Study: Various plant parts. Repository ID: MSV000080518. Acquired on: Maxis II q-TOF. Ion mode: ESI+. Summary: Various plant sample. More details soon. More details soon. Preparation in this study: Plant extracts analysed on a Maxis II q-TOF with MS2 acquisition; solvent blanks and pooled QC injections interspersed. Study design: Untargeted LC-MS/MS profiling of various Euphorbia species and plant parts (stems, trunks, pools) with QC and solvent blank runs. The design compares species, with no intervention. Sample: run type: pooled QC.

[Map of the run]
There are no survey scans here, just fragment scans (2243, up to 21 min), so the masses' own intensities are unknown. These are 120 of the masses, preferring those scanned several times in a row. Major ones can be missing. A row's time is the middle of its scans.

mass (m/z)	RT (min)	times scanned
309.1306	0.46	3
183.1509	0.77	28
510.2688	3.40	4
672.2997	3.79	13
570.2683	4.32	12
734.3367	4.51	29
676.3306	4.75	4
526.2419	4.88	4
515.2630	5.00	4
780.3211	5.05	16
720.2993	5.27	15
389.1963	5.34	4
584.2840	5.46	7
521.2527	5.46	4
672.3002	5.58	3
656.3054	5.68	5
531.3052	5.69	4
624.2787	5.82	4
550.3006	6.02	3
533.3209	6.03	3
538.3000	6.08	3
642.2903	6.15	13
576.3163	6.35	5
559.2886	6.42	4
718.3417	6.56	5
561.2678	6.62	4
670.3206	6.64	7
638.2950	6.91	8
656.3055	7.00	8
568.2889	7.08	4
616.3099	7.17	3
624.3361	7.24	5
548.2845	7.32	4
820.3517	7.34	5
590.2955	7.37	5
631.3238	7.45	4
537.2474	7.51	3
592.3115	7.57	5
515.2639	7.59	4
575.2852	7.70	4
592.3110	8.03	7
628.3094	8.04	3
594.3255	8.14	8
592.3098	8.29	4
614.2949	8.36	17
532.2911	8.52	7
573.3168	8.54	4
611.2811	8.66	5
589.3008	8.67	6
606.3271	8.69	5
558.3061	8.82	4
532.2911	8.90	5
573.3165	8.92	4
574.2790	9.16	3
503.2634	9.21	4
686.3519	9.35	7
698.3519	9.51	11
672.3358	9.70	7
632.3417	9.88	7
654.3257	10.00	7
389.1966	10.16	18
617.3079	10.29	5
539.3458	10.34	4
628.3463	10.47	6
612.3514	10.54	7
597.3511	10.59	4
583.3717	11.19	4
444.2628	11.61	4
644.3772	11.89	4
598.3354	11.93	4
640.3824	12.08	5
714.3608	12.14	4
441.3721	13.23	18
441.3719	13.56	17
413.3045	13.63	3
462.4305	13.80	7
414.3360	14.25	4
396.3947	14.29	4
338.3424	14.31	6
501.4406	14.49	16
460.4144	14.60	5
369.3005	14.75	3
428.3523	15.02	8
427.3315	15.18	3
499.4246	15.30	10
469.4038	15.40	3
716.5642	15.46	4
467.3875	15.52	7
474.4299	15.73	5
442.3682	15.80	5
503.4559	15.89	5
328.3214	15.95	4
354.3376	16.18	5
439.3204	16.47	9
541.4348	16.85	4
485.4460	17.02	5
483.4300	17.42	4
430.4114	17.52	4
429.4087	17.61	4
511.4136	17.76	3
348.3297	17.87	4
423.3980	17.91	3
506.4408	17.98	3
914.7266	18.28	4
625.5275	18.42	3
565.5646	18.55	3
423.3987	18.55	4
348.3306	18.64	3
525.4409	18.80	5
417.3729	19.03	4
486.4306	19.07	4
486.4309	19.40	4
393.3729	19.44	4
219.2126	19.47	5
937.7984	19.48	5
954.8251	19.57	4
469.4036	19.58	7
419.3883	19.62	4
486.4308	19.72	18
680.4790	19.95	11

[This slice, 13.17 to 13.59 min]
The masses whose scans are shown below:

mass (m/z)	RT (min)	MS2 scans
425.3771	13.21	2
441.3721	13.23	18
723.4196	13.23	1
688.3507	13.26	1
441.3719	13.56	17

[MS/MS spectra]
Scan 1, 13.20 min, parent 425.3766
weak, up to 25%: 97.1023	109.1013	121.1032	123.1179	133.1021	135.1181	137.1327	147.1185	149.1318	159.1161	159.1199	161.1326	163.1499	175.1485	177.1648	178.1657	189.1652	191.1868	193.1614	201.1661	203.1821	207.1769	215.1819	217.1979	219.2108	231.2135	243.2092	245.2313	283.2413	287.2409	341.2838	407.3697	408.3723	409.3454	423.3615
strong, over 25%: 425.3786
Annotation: Ion formula C30H49O+; adduct and structure open.

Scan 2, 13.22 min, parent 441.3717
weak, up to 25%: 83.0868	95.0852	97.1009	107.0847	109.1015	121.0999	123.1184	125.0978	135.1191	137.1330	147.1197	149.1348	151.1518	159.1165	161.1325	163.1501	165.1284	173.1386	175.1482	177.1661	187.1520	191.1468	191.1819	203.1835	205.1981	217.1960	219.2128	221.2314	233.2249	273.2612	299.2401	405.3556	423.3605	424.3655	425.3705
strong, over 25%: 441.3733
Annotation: Neutral losses: H2O to 423.3605. Likely formula C30H48O2 ([M+H]+, ion C30H49O2+). This scan alone may not settle the call.
Possible structures for C30H48O2 [M+H]+ (probability):
- Canophyllal, CC1C(=O)CCC2C1(C)CCC1C2(C)CCC2(C)C3CC(C)(C)CCC3(C=O)CCC12C, p=6%
- CC1CCC(=O)C2C3(C)CCC4(C)C5CC(C)(C)CCC5(C)CCC4(C)C3CCC12C=O, p=5%
- something else, p=89%

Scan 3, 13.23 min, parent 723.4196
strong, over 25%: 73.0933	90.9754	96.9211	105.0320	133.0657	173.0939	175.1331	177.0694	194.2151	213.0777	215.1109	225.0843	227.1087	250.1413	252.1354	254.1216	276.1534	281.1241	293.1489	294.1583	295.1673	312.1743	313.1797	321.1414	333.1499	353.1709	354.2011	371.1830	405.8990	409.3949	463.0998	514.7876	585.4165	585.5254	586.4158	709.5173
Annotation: Ion formula probably C41H59N2O9+. This ion alone may not settle the call.

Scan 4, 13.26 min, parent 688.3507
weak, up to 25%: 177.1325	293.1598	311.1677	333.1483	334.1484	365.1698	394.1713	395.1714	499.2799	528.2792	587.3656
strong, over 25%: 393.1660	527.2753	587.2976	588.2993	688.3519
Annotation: Formula candidates: C33H54NO14+, score 0.18. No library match.

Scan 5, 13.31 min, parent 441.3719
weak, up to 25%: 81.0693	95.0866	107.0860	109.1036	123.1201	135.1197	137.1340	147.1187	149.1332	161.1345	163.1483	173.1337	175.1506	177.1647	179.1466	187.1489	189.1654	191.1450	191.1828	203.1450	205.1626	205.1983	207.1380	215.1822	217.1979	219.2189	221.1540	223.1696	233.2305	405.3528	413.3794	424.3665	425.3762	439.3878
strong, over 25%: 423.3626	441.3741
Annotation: Neutral losses: H2O to 423.3626, CO to 413.3794, 2 H2O to 405.3528. Ion formula C30H49O2+; adduct and structure open. This scan alone may not settle the call.

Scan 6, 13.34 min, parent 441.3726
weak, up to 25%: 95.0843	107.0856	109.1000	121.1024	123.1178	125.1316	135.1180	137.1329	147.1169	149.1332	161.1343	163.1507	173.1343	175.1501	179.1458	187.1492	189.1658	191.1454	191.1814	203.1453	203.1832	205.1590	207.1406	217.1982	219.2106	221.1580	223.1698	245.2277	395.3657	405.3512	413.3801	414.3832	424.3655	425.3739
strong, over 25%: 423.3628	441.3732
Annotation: Ion formula C30H49O2+; adduct and structure open. Class: Prenol lipids.

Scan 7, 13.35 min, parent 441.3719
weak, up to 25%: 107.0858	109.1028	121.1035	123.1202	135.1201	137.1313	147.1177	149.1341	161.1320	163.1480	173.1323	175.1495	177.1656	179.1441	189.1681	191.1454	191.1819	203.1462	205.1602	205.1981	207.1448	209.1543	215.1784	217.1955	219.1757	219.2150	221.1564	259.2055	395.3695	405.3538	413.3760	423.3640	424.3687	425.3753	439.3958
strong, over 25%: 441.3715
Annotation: Ion formula C30H49O2+; adduct and structure open. Class: Prenol lipids.

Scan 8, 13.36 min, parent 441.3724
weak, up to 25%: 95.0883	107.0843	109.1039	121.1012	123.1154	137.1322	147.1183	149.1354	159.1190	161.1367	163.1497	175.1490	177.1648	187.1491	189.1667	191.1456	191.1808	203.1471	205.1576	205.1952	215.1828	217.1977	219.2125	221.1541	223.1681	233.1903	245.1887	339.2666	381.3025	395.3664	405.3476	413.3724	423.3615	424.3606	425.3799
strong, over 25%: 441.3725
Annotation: Ion formula C30H49O2+; adduct and structure open. Class: Prenol lipids.

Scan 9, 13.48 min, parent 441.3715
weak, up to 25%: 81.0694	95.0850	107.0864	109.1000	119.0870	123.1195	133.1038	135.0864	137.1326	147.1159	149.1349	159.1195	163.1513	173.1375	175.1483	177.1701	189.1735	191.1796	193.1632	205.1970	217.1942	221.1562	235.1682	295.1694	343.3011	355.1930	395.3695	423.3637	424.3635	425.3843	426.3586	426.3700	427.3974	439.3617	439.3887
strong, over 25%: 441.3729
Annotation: Neutral losses: H2O to 423.3637. Ion formula C30H49O2+; adduct and structure open.

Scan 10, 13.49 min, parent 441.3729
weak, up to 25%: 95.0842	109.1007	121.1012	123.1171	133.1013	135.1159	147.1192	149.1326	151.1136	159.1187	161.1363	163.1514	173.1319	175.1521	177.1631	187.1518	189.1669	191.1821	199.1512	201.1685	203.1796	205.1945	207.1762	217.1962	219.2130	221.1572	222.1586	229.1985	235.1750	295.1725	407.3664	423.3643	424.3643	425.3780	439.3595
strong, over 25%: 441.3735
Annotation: Neutral losses: H2O to 423.3643. Likely formula C30H48O2 ([M+H]+, ion C30H49O2+).

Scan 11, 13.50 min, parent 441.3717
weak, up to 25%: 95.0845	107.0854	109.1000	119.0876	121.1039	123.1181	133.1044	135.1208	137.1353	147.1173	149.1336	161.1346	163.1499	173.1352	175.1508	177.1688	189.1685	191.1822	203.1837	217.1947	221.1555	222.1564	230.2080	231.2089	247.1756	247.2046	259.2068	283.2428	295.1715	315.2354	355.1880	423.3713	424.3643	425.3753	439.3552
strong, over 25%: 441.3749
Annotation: Ion formula C30H49O2+; adduct and structure open. This scan alone may not settle the call.

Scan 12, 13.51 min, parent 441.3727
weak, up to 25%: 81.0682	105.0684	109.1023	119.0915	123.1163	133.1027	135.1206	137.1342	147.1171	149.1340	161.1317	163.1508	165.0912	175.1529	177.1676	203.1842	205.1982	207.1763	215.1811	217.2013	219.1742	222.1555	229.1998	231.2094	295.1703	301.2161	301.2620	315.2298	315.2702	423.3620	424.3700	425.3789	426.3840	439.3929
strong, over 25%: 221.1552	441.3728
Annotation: Ion formula C30H49O2+; adduct and structure open.

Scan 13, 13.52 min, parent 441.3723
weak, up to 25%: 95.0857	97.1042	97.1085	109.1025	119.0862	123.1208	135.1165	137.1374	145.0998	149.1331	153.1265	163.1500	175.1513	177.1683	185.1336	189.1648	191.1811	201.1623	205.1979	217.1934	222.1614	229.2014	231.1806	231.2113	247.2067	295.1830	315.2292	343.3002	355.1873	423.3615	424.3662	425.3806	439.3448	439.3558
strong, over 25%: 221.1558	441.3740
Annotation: Neutral losses: H2O to 423.3615. Likely formula C30H48O2 ([M+H]+, ion C30H49O2+).

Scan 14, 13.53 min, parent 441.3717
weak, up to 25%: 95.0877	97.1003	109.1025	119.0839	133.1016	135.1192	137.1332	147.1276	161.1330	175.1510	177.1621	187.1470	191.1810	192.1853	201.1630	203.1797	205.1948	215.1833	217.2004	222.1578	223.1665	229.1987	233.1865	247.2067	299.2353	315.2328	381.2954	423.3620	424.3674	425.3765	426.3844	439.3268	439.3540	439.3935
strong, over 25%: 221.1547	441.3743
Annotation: Neutral losses: H2O to 423.3620. Likely formula C30H48O2 ([M+H]+, ion C30H49O2+).

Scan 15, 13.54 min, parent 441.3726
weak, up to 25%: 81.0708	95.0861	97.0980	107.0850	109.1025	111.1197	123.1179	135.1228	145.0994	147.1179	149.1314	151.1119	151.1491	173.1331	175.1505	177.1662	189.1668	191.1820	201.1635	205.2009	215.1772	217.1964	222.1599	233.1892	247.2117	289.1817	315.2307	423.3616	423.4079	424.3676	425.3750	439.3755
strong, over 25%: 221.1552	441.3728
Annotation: Ion formula C30H49O2+; adduct and structure open.

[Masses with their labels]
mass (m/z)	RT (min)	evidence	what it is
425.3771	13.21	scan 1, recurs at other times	C30H49O+ (perhaps background, or a peak's tail)
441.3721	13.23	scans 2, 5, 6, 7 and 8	probably C30H48O2 [M+H]+
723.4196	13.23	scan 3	tentatively C41H59N2O9+
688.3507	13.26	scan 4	not assigned
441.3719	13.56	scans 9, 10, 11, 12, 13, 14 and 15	probably C30H48O2 [M+H]+